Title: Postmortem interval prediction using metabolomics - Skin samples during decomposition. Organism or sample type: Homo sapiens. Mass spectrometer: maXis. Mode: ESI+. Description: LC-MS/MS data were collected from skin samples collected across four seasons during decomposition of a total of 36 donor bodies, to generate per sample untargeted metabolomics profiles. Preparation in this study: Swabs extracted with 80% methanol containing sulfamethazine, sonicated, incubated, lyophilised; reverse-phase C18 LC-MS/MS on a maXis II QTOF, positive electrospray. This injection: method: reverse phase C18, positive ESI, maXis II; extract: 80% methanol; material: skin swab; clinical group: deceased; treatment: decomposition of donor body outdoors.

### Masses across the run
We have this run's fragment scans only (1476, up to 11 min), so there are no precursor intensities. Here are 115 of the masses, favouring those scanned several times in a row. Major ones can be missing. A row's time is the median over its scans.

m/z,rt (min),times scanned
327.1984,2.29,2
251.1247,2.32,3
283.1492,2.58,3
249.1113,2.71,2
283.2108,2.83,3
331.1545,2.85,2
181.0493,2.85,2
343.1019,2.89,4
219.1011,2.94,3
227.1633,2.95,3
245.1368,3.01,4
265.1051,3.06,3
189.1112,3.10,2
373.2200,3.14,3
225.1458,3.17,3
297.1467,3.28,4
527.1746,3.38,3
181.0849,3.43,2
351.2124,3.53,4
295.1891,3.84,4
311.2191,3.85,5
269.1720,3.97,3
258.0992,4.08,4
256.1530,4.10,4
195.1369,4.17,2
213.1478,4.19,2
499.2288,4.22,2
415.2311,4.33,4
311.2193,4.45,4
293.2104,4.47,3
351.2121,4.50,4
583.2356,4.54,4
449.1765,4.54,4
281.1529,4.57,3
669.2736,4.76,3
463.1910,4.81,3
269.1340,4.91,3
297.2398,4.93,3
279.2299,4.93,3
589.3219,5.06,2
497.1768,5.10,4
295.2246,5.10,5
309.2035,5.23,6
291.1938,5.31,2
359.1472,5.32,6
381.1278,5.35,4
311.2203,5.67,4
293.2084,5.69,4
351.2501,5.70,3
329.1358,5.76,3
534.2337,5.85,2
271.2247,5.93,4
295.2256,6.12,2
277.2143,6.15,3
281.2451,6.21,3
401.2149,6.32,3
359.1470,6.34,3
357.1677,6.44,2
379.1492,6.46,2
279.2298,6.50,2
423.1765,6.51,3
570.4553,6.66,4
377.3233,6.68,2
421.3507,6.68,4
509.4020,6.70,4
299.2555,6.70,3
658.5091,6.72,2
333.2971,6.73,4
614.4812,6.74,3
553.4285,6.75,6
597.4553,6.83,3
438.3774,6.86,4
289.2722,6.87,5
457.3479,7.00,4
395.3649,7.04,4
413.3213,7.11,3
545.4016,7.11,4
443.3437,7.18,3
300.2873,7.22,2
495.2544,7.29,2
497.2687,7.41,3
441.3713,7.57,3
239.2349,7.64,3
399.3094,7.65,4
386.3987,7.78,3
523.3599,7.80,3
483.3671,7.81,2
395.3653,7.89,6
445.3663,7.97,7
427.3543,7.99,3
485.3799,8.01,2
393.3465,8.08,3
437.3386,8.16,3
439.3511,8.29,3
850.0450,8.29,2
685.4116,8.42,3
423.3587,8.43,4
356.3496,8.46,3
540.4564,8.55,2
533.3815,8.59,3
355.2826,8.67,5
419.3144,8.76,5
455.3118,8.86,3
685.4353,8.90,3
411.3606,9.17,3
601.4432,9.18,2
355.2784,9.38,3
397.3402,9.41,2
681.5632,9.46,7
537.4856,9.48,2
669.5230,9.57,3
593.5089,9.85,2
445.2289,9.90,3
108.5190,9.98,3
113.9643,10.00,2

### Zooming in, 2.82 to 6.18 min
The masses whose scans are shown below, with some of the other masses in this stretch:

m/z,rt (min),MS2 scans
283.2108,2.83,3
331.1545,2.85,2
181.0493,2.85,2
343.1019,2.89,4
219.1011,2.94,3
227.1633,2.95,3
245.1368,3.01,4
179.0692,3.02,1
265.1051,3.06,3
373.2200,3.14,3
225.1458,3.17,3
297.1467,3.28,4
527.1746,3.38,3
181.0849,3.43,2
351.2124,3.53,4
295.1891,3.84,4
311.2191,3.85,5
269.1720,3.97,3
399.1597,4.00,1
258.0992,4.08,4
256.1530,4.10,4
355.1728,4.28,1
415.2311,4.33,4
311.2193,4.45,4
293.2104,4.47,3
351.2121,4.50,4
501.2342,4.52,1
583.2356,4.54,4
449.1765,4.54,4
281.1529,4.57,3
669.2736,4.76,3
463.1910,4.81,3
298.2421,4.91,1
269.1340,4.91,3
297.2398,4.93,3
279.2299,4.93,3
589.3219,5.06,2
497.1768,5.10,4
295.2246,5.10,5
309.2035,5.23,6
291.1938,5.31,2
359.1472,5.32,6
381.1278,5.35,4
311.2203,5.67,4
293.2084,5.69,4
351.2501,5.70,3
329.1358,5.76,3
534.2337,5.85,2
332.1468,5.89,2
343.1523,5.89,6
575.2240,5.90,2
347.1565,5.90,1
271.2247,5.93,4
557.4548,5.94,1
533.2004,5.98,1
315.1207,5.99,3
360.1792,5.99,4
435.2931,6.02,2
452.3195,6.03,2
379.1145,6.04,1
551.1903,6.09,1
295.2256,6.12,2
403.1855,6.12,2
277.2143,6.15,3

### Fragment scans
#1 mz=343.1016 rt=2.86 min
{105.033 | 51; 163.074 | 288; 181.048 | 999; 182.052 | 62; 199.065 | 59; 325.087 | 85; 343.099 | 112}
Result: Composition C15H19O9+; not identified further.

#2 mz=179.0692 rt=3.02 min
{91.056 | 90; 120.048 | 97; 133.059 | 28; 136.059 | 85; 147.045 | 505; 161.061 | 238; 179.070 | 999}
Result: Likely formula C10H10O3 ([M+H]+, ion C10H11O3+).
Chance of each structure for C10H10O3 [M+H]+: Coniferyl aldehyde, COc1cc(C=CC=O)ccc1O 0.15 | 3-(methoxymethylidene)-1-benzofuran-2-ol, COC=C1c2ccccc2OC1O 0.09 | 3-(3-hydroxy-4-methoxyphenyl)prop-2-enal, COc1ccc(C=CC=O)cc1O 0.06 | 3-(2-hydroxy-3-methoxyphenyl)prop-2-enal, COc1cccc(C=CC=O)c1O 0.05 | 3-(methoxymethyl)-3H-2-benzofuran-1-one, COCC1OC(=O)c2ccccc21 0.04 | other 0.61

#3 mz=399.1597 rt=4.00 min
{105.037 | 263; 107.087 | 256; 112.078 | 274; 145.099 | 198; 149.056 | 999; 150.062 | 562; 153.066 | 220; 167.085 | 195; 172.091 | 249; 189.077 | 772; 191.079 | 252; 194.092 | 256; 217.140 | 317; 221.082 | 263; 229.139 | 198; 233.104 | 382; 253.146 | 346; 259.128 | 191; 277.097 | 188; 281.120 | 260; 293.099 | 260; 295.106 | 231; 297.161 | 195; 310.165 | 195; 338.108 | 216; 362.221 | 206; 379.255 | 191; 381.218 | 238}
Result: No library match. No confident formula. Fragments with one fitting formula: 112.078 C6H10NO+, 107.087 C8H11+.

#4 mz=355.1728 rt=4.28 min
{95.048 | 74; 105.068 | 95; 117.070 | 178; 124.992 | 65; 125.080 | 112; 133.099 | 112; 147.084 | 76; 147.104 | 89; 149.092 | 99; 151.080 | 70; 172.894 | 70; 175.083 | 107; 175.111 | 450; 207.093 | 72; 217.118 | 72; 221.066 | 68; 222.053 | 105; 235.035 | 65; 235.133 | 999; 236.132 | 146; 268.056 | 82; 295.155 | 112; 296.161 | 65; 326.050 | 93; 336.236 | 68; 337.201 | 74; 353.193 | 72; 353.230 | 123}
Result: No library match. No confident formula. Precursor loses C2H4O2 to 295.155, C6H12O6 to 175.111. Fragments with one fitting formula: 117.070 C9H9+.

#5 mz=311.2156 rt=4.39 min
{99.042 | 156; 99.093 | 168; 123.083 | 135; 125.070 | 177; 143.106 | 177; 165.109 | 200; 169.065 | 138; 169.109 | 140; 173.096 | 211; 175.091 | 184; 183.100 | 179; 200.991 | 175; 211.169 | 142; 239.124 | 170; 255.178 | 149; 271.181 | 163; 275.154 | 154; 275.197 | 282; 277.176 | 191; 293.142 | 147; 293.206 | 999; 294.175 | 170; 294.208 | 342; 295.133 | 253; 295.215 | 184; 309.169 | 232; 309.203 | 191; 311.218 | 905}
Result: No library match. No confident formula. Precursor loses H2O to 293.206, 2 H2O to 275.197. Fragments with one fitting formula: 99.093 C5H11N2+.

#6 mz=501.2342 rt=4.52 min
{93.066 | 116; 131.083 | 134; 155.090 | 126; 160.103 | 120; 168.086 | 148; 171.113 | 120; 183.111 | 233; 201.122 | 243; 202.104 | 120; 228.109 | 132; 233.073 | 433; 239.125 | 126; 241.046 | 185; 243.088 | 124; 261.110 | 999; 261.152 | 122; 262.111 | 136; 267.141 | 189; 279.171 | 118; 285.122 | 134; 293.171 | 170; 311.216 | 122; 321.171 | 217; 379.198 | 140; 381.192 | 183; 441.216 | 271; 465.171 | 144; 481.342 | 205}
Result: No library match. No confident formula. Precursor loses C2H4O2 to 441.216, C6H12O6 to 321.171.

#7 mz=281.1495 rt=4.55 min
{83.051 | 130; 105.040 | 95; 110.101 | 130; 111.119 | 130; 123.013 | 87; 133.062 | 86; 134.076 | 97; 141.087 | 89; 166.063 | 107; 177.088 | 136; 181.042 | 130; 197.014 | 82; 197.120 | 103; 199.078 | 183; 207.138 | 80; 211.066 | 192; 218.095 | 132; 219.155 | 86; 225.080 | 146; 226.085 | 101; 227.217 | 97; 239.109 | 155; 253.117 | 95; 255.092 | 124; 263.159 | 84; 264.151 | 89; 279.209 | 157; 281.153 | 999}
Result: Best ion formula, uncertain: C19H21O2+. This scan alone may not settle the call. Some main peaks are unassigned, so the spectrum may be mixed.

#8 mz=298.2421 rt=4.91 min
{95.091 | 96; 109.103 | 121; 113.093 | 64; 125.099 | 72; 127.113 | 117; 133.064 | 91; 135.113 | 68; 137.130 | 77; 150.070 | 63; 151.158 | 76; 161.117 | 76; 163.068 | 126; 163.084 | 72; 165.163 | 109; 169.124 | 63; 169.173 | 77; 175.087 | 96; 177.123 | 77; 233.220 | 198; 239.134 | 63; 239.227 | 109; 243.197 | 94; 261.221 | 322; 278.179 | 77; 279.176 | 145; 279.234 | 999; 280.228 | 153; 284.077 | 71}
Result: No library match. No confident formula. Fragments with one fitting formula: 127.113 C8H15O+, 109.103 C8H13+.

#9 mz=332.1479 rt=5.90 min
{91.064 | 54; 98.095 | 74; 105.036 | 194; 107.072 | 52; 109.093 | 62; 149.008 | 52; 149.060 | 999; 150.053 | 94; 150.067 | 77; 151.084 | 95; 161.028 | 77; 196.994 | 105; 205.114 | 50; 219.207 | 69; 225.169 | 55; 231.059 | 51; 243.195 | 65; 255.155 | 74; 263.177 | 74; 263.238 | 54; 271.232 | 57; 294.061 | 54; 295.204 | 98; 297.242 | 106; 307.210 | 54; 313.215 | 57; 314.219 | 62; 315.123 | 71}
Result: Assigned ions: 315.123 C18H19O5+, 149.060 C9H9O2+, 107.072 C4H11O3+, 98.095 C6H12N+. Best ion formula, uncertain: C18H22NO5+.

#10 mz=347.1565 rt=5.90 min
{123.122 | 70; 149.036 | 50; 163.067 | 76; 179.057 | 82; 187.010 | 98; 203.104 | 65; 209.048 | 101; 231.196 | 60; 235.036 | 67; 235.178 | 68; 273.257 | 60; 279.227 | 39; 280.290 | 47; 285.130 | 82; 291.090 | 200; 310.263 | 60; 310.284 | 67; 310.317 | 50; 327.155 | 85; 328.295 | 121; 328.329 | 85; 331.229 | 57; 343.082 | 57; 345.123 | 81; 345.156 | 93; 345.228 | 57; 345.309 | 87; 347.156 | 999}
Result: Best ion formula, uncertain: C14H29NaO6P+. This ion alone may not settle the call.

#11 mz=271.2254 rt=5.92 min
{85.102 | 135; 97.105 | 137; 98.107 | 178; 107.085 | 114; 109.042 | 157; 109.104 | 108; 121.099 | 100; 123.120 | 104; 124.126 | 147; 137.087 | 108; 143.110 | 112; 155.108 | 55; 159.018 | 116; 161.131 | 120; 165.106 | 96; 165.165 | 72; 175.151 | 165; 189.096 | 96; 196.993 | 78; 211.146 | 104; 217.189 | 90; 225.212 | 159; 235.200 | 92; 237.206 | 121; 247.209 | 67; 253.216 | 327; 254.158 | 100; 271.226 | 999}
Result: Best ion formula, uncertain: C16H31O3+.

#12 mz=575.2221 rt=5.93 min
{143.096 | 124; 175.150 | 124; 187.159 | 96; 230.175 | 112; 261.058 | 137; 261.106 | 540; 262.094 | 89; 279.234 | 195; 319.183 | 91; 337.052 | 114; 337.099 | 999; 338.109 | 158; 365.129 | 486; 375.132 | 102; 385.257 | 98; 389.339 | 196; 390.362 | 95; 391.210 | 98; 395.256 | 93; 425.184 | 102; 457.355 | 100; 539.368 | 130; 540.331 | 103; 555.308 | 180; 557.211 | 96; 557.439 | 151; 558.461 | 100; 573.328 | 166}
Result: Best ion formula, uncertain: C31H36NaO9+. This scan alone may not settle the call. Some main peaks are unassigned, so the spectrum may be mixed.

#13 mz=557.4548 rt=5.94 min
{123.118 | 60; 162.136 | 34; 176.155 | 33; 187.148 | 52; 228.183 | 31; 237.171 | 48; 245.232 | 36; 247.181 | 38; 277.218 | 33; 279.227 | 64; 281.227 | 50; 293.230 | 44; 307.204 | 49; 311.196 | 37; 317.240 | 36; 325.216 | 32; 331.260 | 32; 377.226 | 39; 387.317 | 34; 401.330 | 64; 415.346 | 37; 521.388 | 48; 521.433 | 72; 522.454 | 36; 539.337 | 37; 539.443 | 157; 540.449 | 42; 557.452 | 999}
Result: Best ion formula, uncertain: C36H61O4+. This scan alone may not settle the call.

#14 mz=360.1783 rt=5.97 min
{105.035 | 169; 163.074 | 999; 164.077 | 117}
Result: Fragment formulas: 163.074 C10H11O2+, 105.035 C7H5O+. [M+NH4]+ of C20H22O5; best candidate, uncertain: Di(propylene glycol) dibenzoate, CC(COCC(C)OC(=O)c1ccccc1)OC(=O)c1ccccc1. Likely class: Benzene and substituted derivatives.
Chance of each structure for C20H22O5 [M+NH4]+: Di(propylene glycol) dibenzoate, CC(COCC(C)OC(=O)c1ccccc1)OC(=O)c1ccccc1 0.63 | 2-(2-benzoyloxypropoxy)propyl benzoate, CC(COC(=O)c1ccccc1)OCC(C)OC(=O)c1ccccc1 0.14 | 2-(1-benzoyloxypropan-2-yloxy)propyl benzoate, CC(COC(=O)c1ccccc1)OC(C)COC(=O)c1ccccc1 0.06 | 3-(3-benzoyloxypropoxy)propyl benzoate, O=C(OCCCOCCCOC(=O)c1ccccc1)c1ccccc1 0.04 | other 0.13

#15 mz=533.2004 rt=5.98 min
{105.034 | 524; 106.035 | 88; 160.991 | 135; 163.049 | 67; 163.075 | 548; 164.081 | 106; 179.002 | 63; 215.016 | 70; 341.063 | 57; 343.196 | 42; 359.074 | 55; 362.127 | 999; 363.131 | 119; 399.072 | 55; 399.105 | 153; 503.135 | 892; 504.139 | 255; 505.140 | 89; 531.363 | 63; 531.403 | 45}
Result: Likely C#CCN(Cc1cc2c(=O)[nH]c(C)nc2cc1C)c1ccc(C(=O)NC(CCc2nn[nH]n2)C(=O)O)c(F)c1 (C26H25FN8O4, [M+H]+). Likely class: Benzene and substituted derivatives. This scan alone may not settle the call.
Chance of each structure for C26H25FN8O4 [M+H]+: C#CCN(Cc1cc2c(=O)[nH]c(C)nc2cc1C)c1ccc(C(=O)NC(CCc2nn[nH]n2)C(=O)O)c(F)c1 0.75 | other 0.25

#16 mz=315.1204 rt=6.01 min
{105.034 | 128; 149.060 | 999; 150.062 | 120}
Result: Likely Diethylene glycol dibenzoate, O=C(OCCOCCOC(=O)c1ccccc1)c1ccccc1 (C18H18O5, [M+H]+). This scan alone may not settle the call.
Chance of each structure for C18H18O5 [M+H]+: Diethylene glycol dibenzoate, O=C(OCCOCCOC(=O)c1ccccc1)c1ccccc1 0.87 | other 0.13

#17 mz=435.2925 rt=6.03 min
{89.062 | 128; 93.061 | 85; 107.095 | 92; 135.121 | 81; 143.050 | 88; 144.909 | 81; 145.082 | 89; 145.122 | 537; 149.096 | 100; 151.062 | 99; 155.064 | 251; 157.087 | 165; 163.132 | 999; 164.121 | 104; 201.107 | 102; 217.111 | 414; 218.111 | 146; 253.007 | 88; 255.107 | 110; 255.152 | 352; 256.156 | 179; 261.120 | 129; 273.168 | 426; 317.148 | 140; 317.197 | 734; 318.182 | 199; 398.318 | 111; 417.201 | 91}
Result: Fragments: 317.197 C16H29O6+, 273.168 C14H25O5+, 163.132 C8H19O3+, 145.122 C8H17O2+. Tentatively Bis[2-(2-butoxyethoxy)ethyl] hexandioate, CCCCOCCOCCOC(=O)CCCCC(=O)OCCOCCOCCCC or a related isomer (C22H42O8, [M+H]+).
Chance of each structure for C22H42O8 [M+H]+: Bis[2-(2-butoxyethoxy)ethyl] hexandioate, CCCCOCCOCCOC(=O)CCCCC(=O)OCCOCCOCCCC 0.21 | bis[2-(2-butoxyethoxy)ethyl] 2,3-dimethylbutanedioate, CCCCOCCOCCOC(=O)C(C)C(C)C(=O)OCCOCCOCCCC 0.05 | bis[2-(2-butoxyethoxy)ethyl] 2-ethyl-2-methylpropanedioate, CCCCOCCOCCOC(=O)C(C)(CC)C(=O)OCCOCCOCCCC 0.04 | bis[2-(2-butoxyethoxy)ethyl] 3-methylpentanedioate, CCCCOCCOCCOC(=O)CC(C)CC(=O)OCCOCCOCCCC 0.04 | bis[2-(2-butoxyethoxy)ethyl] 2-ethylbutanedioate, CCCCOCCOCCOC(=O)CC(CC)C(=O)OCCOCCOCCCC 0.03 | other 0.63

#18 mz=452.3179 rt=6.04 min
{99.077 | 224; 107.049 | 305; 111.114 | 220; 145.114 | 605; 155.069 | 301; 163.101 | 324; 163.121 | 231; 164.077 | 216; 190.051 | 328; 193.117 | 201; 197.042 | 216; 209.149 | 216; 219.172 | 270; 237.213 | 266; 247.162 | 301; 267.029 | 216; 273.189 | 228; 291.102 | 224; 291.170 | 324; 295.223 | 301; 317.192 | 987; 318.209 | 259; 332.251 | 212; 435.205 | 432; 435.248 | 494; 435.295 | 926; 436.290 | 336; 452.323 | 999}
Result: Elutes with scan 17, and the two masses fit one molecule, C22H42O8, as [M+H]+ there and [M+NH4]+ here. That would make the ion C22H46NO8+.

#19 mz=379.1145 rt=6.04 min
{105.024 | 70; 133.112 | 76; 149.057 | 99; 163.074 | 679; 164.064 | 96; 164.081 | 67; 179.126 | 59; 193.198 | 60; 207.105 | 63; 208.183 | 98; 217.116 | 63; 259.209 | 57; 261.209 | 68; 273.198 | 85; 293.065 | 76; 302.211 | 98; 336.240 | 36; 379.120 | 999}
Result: Best ion formula, uncertain: C20H20NaO6+.

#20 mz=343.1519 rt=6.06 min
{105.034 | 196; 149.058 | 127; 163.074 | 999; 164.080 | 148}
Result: [M+H]+ of C20H22O5; best candidate, uncertain: Di(propylene glycol) dibenzoate, CC(COCC(C)OC(=O)c1ccccc1)OC(=O)c1ccccc1.
Chance of each structure for C20H22O5 [M+H]+: Di(propylene glycol) dibenzoate, CC(COCC(C)OC(=O)c1ccccc1)OC(=O)c1ccccc1 0.58 | 2-(2-benzoyloxypropoxy)propyl benzoate, CC(COC(=O)c1ccccc1)OCC(C)OC(=O)c1ccccc1 0.11 | 3-(3-benzoyloxypropoxy)propyl benzoate, O=C(OCCCOCCCOC(=O)c1ccccc1)c1ccccc1 0.10 | 2-(1-benzoyloxypropan-2-yloxy)propyl benzoate, CC(COC(=O)c1ccccc1)OC(C)COC(=O)c1ccccc1 0.09 | other 0.12

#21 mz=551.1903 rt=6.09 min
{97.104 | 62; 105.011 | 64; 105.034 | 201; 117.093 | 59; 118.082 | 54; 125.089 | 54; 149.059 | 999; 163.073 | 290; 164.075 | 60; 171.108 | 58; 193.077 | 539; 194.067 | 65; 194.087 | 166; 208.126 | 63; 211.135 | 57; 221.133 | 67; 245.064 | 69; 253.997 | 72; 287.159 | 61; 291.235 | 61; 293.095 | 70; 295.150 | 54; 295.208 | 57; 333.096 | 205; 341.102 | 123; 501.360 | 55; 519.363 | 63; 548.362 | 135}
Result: Best ion formula, uncertain: C30H31O10+. This scan alone may not settle the call.

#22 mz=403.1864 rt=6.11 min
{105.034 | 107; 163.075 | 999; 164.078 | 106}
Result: Peaks explained: 163.075 C10H11O2+, 105.034 C7H5O+. Best ion formula, uncertain: C21H27N2O6+.

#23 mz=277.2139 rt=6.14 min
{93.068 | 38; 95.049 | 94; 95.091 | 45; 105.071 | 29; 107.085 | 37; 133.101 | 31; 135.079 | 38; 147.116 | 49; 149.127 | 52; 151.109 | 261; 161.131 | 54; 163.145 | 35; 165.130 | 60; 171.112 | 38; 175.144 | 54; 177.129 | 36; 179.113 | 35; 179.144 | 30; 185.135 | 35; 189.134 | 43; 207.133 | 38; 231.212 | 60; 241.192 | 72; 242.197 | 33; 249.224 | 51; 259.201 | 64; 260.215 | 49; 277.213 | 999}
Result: Best ion formula, uncertain: C18H29O2+.

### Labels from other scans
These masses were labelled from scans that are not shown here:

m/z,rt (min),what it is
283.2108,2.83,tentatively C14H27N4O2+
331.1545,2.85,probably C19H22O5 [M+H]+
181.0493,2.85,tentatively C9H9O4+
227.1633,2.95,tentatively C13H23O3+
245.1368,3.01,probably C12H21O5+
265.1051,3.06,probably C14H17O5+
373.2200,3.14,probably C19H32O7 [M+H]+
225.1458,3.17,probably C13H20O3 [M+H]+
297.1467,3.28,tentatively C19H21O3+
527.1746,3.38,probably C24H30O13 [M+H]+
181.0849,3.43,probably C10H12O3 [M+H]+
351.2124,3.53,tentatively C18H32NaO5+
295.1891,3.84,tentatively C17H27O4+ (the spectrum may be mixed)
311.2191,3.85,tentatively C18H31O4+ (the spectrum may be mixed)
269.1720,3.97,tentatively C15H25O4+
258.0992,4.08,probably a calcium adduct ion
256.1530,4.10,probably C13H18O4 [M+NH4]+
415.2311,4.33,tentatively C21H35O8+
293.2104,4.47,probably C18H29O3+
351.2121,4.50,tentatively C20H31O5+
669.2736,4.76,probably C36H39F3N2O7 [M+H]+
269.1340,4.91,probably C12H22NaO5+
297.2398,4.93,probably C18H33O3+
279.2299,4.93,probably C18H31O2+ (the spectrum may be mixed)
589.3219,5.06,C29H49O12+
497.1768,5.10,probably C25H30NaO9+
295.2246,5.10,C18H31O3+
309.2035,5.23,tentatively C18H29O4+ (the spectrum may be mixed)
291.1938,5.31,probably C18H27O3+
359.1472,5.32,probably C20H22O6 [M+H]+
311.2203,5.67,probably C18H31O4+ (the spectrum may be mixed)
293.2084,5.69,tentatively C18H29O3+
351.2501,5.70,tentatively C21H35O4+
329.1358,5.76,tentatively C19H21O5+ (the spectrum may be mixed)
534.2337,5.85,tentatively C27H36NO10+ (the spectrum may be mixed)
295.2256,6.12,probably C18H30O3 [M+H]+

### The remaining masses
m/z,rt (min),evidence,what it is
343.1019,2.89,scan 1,C15H19O9+
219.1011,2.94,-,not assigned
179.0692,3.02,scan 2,probably C10H10O3 [M+H]+
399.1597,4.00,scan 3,not assigned
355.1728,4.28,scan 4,not assigned
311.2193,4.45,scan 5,not assigned
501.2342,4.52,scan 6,not assigned
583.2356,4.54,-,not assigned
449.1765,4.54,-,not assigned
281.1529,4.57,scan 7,tentatively C19H21O2+ (the spectrum may be mixed)
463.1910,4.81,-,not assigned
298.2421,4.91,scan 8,not assigned
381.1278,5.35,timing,probably [M+Na]+ of the molecule that gives 359.1472 (C20H22O6)
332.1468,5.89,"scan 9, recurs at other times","tentatively C18H22NO5+ (perhaps background, or a peak's tail)"
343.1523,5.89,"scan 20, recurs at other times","tentatively Di(propylene glycol) dibenzoate, C20H22O5 [M+H]+, usually a lab contaminant (perhaps background, or a peak's tail)"
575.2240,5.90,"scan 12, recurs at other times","tentatively C31H36NaO9+ (the spectrum may be mixed) (perhaps background, or a peak's tail)"
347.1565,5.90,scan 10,tentatively C14H29NaO6P+
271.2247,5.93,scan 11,tentatively C16H31O3+
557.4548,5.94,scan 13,tentatively C36H61O4+
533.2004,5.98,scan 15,"likely C#CCN(Cc1cc2c(=O)[nH]c(C)nc2cc1C)c1ccc(C(=O)NC(CCc2nn[nH]n2)C(=O)O)c(F)c1, C26H25FN8O4 [M+H]+"
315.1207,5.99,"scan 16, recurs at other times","likely Diethylene glycol dibenzoate, C18H18O5 [M+H]+, usually a lab contaminant (perhaps background, or a peak's tail)"
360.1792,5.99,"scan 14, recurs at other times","tentatively Di(propylene glycol) dibenzoate, C20H22O5 [M+NH4]+, usually a lab contaminant (perhaps background, or a peak's tail)"
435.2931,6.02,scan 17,"tentatively Bis[2-(2-butoxyethoxy)ethyl] hexandioate or an isomer, C22H42O8 [M+H]+, usually a lab contaminant"
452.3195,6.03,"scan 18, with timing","probably [M+NH4]+ of the molecule that gives 435.2931 (tentatively Bis[2-(2-butoxyethoxy)ethyl] hexandioate or an isomer), usually a lab contaminant"
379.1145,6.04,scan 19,tentatively C20H20NaO6+
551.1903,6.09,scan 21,tentatively C30H31O10+
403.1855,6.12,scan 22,tentatively C21H27N2O6+
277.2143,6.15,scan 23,tentatively C18H29O2+

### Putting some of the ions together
- At 5.32 min, 2 masses probably come from one molecule, C20H22O6: 359.1472 [M+H]+ and 381.1278 [M+Na]+.
- At 6.02 min, 2 masses probably come from one molecule, tentatively Bis[2-(2-butoxyethoxy)ethyl] hexandioate or an isomer (C22H42O8), usually a lab contaminant: 435.2931 [M+H]+ and 452.3195 [M+NH4]+.